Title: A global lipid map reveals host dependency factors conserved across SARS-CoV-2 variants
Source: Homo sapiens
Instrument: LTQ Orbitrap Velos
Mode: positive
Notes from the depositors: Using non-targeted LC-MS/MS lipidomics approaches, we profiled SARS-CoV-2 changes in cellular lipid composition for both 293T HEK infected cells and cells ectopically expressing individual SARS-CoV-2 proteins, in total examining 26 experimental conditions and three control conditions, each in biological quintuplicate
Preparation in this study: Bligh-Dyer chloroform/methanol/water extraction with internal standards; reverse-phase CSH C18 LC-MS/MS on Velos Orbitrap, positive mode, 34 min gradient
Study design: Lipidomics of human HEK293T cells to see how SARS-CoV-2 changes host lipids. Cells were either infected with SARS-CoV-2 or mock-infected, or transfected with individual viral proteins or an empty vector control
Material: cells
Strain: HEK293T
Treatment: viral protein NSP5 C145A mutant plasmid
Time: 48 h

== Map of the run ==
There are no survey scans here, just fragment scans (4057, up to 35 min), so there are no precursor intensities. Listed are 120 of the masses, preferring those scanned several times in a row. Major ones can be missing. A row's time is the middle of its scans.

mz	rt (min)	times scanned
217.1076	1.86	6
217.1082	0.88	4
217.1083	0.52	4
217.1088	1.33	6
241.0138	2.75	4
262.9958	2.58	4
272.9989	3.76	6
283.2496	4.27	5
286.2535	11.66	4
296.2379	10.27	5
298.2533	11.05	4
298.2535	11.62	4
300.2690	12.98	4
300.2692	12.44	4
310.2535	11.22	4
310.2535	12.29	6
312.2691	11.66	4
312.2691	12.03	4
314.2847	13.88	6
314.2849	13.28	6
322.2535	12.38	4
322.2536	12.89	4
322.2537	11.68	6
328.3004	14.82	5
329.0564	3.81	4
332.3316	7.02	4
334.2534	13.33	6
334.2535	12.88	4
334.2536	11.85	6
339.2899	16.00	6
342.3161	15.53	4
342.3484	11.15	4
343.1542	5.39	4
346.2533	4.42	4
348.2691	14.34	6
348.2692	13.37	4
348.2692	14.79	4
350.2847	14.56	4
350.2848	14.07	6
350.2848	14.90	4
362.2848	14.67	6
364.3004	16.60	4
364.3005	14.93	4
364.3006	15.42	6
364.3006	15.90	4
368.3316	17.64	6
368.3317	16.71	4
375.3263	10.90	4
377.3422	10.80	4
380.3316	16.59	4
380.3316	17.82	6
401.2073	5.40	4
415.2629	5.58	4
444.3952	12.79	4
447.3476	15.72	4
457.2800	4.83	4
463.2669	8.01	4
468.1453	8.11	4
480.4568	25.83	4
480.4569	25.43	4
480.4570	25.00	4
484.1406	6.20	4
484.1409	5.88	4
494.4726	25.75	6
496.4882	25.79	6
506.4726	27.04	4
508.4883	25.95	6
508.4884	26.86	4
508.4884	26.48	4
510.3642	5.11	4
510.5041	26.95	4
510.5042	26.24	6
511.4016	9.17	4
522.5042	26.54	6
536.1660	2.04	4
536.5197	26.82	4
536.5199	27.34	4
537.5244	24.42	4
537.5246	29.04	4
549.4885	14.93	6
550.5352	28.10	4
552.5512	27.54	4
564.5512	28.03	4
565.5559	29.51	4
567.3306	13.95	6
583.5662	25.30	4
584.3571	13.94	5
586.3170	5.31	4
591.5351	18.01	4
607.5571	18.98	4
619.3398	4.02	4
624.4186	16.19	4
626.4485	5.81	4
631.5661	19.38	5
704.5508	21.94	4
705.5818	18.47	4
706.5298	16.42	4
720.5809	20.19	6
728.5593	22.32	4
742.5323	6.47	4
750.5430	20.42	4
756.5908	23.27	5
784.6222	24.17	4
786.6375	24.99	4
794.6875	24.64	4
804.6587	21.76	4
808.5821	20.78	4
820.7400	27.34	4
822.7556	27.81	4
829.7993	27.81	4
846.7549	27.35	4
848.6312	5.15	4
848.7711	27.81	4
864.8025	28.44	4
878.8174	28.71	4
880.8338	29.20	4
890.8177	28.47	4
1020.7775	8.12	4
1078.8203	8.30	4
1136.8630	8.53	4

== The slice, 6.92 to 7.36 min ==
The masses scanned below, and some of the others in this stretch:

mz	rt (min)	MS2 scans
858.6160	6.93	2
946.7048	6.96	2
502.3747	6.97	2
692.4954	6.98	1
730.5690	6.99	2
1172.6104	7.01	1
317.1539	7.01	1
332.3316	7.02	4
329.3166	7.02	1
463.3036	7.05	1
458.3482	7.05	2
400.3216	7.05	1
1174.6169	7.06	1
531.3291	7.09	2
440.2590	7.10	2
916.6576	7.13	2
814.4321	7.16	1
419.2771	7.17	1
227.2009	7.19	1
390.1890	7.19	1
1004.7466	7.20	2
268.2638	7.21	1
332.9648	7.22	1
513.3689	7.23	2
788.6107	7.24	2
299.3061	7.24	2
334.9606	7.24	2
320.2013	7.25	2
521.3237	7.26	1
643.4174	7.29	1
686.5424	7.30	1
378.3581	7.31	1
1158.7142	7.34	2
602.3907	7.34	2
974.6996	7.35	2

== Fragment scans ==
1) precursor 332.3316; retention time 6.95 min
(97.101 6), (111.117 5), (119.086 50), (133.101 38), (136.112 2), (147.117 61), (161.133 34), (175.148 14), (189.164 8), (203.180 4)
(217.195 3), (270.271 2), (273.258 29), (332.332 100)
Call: Composition C23H42N+; not identified further. Estimated probability 0.99.
Annotated peaks:
  m/z 97.101 C7H13+
  m/z 111.117 C8H15+
  m/z 119.086 C9H11+
  m/z 133.101 C10H13+
  m/z 147.117 C11H15+
  m/z 161.133 C12H17+
  m/z 175.148 C13H19+
  m/z 189.164 C14H21+
  m/z 203.180 C15H23+
  m/z 217.195 C16H25+
  m/z 273.258 C20H33+ (loss of C3H9N)
  m/z 332.332 C23H42N+ (precursor)

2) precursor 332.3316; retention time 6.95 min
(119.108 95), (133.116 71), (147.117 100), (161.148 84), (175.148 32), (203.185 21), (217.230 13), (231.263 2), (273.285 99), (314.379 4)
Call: Best ion formula, uncertain: C23H42N+. Much of the strong signal is not assigned to this ion.

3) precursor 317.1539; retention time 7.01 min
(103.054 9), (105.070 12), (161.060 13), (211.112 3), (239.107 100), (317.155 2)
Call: C22H21O2+; most likely C22H20O2 as [M+H]+. No structure assigned. Estimated probability 0.86.
Annotated peaks:
  m/z 103.054 C8H7+
  m/z 105.070 C8H9+
  m/z 161.060 C10H9O2+
  m/z 239.107 C16H15O2+ (loss of C6H6)
  m/z 317.155 C22H21O2+ (precursor)

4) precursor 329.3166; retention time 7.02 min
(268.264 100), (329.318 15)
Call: Composition C19H41N2O2+; not identified further. A better scan would help confirm this. Estimated probability 0.94.
Annotated peaks:
  m/z 268.264 C17H34NO+ (loss of C2H7NO)
  m/z 329.318 C19H41N2O2+ (precursor)

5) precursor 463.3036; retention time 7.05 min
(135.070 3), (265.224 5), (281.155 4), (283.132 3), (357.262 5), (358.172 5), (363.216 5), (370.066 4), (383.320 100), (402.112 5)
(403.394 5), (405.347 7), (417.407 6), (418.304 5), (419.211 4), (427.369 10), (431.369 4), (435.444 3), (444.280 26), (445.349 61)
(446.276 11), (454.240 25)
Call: Composition C25H44NaO6+; not identified further. Another ion of the same compound would help confirm this. Much of the strong signal is not assigned to this ion.

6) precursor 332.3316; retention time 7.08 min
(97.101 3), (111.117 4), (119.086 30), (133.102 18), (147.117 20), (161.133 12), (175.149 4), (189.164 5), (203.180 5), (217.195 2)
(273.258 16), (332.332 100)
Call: Composition C23H42N+; not identified further. Estimated probability 0.99.
Annotated peaks:
  m/z 97.101 C7H13+
  m/z 111.117 C8H15+
  m/z 119.086 C9H11+
  m/z 133.102 C10H13+
  m/z 147.117 C11H15+
  m/z 161.133 C12H17+
  m/z 175.149 C13H19+
  m/z 189.164 C14H21+
  m/z 203.180 C15H23+
  m/z 217.195 C16H25+
  m/z 273.258 C20H33+ (loss of C3H9N)
  m/z 332.332 C23H42N+ (precursor)

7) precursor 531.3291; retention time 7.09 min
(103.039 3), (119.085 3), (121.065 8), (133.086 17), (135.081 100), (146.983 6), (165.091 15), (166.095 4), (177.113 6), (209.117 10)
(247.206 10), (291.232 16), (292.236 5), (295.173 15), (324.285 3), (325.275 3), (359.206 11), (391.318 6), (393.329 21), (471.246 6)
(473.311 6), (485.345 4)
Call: Low-mass fragments fit 135.081 C9H11O+, 133.086 C6H13O3+, 121.065 C8H9O+. Commonly read as 133.086 (polyethylene glycol unit), though other structures fit. Formula candidates: C27H51N2O4S2+, score 0.12. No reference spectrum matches.

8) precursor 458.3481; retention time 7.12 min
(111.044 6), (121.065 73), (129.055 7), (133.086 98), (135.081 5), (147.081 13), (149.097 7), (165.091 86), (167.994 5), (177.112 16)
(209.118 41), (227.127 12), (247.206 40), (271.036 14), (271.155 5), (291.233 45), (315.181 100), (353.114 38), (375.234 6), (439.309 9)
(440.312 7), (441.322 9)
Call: C25H48NO6+; most likely C25H44O6 as [M+NH4]+. No structure assigned. Estimated probability 0.98.
Annotated peaks:
  m/z 111.044 C6H7O2+
  m/z 121.065 C8H9O+
  m/z 129.055 C6H9O3+
  m/z 135.081 C9H11O+
  m/z 147.081 C10H11O+
  m/z 149.097 C10H13O+
  m/z 165.091 C10H13O2+
  m/z 209.118 C12H17O3+
  m/z 227.127 C12H19O4+
  m/z 247.206 C17H27O+
  m/z 271.155 C14H23O5+
  m/z 315.181 C16H27O6+
  m/z 441.322 C25H45O6+ (loss of NH3)
Chance of each structure for C25H44O6 [M+NH4]+:
  0.43 CCCCCCC(C)(C)c1ccc(OCCOCCOCCOCCOCCO)cc1
  0.11 CCCCCCCCCc1ccc(OCCOCCOCCOCCOCCO)cc1
  0.04 CCCCCC(C)(CC)c1ccc(OCCOCCOCCOCCOCCO)cc1
  0.04 CCC(C)CCC(CC)c1ccc(OCCOCCOCCOCCOCCO)cc1
  0.38 none of these

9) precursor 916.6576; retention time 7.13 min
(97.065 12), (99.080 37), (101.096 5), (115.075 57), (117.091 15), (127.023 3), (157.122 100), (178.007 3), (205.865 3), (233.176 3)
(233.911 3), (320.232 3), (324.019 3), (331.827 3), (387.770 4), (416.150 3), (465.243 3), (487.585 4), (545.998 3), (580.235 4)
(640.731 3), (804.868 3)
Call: Low-mass fragments fit 157.122 C9H17O2+, 117.091 C6H13O2+, 115.075 C6H11O2+, 101.096 C6H13O+, 99.080 C6H11O+, 97.065 C6H9O+. No confident formula. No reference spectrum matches.

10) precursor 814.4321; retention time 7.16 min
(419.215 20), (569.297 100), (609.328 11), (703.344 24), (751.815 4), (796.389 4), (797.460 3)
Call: Composition C51H60NO8+; not identified further. Estimated probability 0.92. Class: Benzene and substituted derivatives. A better scan would help confirm this.
Annotated peaks:
  m/z 569.297 C32H43NO8+•
  m/z 609.328 C35H47NO8+•
  m/z 703.344 C48H47O5+

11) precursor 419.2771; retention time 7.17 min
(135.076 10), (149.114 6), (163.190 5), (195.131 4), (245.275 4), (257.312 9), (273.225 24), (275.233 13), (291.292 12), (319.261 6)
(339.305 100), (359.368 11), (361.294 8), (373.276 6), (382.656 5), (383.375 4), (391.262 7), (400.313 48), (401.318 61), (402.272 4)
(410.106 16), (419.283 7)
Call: Best ion formula, uncertain: C23H40NaO5+. Another ion of the same compound would help confirm this. Much of the strong signal is not assigned to this ion.

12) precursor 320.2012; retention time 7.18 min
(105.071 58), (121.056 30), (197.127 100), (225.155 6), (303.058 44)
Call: Composition C22H26NO+; not identified further. A better scan would help confirm this. Much of the strong signal is not assigned to this ion.

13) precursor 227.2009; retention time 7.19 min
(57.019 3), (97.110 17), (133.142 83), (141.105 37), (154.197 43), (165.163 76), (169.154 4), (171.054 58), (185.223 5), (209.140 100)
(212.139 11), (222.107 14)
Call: Composition C14H27O2+; not identified further. A better scan would help confirm this. Much of the strong signal is not assigned to this ion.

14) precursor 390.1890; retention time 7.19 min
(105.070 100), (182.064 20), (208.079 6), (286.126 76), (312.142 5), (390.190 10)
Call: Best ion formula, uncertain: C25H28NOS+. Estimated probability 0.61.
Annotated peaks:
  m/z 105.070 C8H9+
  m/z 182.064 C9H12NOS+
  m/z 208.079 C11H14NOS+
  m/z 286.126 C17H20NOS+
  m/z 312.142 C19H22NOS+ (loss of C6H6)
  m/z 390.190 C25H28NOS+ (precursor)

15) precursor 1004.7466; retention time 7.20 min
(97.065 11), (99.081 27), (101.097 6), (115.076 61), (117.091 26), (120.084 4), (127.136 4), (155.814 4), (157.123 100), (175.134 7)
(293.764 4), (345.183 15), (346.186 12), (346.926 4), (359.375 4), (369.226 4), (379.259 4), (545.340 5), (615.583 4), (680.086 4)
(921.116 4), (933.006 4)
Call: Low-mass fragments fit 157.123 C9H17O2+, 117.091 C6H13O2+, 115.076 C6H11O2+, 99.081 C6H11O+, 97.065 C6H9O+. No confident formula. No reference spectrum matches.

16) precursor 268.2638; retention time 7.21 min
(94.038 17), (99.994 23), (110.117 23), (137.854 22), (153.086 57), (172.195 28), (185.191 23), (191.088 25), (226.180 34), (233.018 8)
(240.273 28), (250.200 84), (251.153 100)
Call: Best ion formula, uncertain: C17H34NO+. A better scan would help confirm this. Much of the strong signal is not assigned to this ion.

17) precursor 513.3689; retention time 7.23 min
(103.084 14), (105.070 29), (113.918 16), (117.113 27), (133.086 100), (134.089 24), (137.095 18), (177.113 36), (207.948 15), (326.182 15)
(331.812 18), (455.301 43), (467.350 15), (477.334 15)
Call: Low-mass fragments fit 133.086 C6H13O3+, 117.113 C4H13N4+, 105.070 C8H9+. Commonly read as 133.086 (polyethylene glycol unit), though other structures fit. No confident formula. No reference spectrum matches.

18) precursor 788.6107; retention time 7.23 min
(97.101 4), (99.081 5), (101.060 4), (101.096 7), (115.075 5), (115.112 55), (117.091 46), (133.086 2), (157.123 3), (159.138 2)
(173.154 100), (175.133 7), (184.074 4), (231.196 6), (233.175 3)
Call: C40H86NO13+; most likely C40H82O13 as [M+NH4]+. No structure assigned. Estimated probability 0.88.
Annotated peaks:
  m/z 97.101 C7H13+
  m/z 99.081 C6H11O+
  m/z 101.096 C6H13O+
  m/z 115.075 C6H11O2+
  m/z 115.112 C7H15O+
  m/z 117.091 C6H13O2+
  m/z 173.154 C10H21O2+
  m/z 175.133 C9H19O3+
  m/z 231.196 C13H27O3+
Chance of each structure for C40H82O13 [M+NH4]+:
  0.49 CCCCOCC(C)OCC(C)OCC(C)OCC(C)OCC(C)OCC(C)OCC(C)OCC(C)OCC(C)OCC(C)OCC(C)OCC(C)O
  0.15 CCCCOC(C)COC(C)COC(C)COC(C)COC(C)COC(C)COC(C)COC(C)COC(C)COC(C)COC(C)COC(C)CO
  0.36 none of these

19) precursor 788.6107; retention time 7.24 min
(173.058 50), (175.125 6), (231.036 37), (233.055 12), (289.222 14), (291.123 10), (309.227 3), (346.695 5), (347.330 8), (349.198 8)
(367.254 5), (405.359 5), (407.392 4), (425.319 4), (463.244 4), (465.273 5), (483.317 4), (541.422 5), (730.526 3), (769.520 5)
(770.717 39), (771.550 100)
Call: Best ion formula, uncertain: C40H86NO13+. A better scan would help confirm this. Much of the strong signal is not assigned to this ion.

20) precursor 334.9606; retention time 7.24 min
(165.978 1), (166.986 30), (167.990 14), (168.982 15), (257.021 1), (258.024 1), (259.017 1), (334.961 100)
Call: Reads as inorganic or metal-containing ion. Estimated probability 0.80.

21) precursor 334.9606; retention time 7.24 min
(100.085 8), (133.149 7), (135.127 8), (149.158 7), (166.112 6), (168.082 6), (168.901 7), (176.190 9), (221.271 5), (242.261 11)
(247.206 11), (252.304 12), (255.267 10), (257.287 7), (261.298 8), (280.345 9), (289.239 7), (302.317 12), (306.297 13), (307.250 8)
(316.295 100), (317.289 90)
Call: Reads as inorganic or metal-containing ion. A better scan would help confirm this. Estimated probability 0.78.

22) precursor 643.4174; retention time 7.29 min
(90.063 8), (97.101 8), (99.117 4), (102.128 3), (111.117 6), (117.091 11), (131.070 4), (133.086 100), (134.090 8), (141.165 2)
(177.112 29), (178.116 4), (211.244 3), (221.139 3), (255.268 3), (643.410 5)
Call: Low-mass fragments fit 133.086 C6H13O3+, 117.091 C6H13O2+, 111.117 C8H15+, 97.101 C7H13+. Commonly read as 133.086 (polyethylene glycol unit), though other structures fit. Formula candidates: C33H59N2O10+, score 0.21. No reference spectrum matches.

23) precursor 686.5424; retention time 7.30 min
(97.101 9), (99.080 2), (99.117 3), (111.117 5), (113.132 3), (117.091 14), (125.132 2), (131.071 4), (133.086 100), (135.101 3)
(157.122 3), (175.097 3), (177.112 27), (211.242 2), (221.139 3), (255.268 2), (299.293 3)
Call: Tentatively CCCCCCCCCCCCCCCOCCOCCOCCOCCOCCOCCOCCOCCOCCOCCO or a related isomer (C35H72O11, [M+NH4]+). Estimated probability 0.52. Class: Organooxygen compounds.
Annotated peaks:
  m/z 97.101 C7H13+
  m/z 111.117 C8H15+
  m/z 117.091 C6H13O2+
  m/z 133.086 C6H13O3+
  m/z 177.112 C8H17O4+
Chance of each structure for C35H72O11 [M+NH4]+:
  0.32 CCCCCCCCCCCCCCCOCCOCCOCCOCCOCCOCCOCCOCCOCCOCCO
  0.68 none of these

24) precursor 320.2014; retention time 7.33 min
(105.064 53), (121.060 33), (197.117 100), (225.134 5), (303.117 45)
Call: Composition C22H26NO+; not identified further. A better scan would help confirm this. Much of the strong signal is not assigned to this ion.

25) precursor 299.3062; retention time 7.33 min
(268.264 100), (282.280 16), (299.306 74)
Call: C18H39N2O+; most likely C18H38N2O as [M+H]+. No structure assigned. Estimated probability 1.00.
Annotated peaks:
  m/z 268.264 C17H34NO+ (loss of CH5N)
  m/z 282.280 C18H36NO+ (loss of NH3)
  m/z 299.306 C18H39N2O+ (precursor)
Chance of each structure for C18H38N2O [M+H]+:
  0.44 N-[3-(methylamino)propyl]tetradecanamide, CCCCCCCCCCCCCC(=O)NCCCNC
  0.56 none of these

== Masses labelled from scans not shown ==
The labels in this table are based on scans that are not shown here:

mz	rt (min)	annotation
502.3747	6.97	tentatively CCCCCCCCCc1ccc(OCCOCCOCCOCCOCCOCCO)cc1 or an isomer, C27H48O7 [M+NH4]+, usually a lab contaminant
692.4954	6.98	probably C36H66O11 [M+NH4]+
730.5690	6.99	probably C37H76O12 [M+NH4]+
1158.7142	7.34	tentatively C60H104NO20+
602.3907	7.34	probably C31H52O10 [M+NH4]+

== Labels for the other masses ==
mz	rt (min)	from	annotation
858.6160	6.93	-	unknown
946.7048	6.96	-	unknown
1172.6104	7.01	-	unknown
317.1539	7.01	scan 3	probably C22H20O2 [M+H]+
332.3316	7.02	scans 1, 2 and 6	C23H42N+
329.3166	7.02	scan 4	probably C19H41N2O2+
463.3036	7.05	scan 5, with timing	probably [M+Na]+ of the molecule that gives 458.3482 (C25H44O6), in a PEG-type series, so probably a contaminant
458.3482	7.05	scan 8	probably C25H44O6 [M+NH4]+, in a PEG-type series, so probably a contaminant
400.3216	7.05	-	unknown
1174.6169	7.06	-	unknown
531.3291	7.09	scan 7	unknown
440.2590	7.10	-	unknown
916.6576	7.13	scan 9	unknown
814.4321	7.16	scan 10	probably C51H60NO8+
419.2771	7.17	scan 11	tentatively C23H40NaO5+ (the spectrum may be mixed)
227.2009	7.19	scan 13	probably C14H27O2+ (the spectrum may be mixed)
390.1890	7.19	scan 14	tentatively C25H28NOS+
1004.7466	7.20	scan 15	unknown
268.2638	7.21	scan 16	tentatively C17H34NO+ (the spectrum may be mixed)
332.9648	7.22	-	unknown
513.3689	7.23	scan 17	unknown
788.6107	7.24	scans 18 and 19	probably C40H82O13 [M+NH4]+
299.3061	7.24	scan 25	probably C18H38N2O [M+H]+
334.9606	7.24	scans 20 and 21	probably an inorganic or metal-containing ion
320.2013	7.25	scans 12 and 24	probably C22H26NO+ (the spectrum may be mixed)
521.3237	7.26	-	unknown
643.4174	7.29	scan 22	unknown
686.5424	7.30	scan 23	tentatively CCCCCCCCCCCCCCCOCCOCCOCCOCCOCCOCCOCCOCCOCCOCCO or an isomer, C35H72O11 [M+NH4]+, usually a lab contaminant
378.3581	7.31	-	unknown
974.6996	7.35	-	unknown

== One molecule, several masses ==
- At 7.05 min, 2 masses probably come from one molecule, C25H44O6, in a PEG-type series, so probably a contaminant: 458.3482 [M+NH4]+ and 463.3036 [M+Na]+.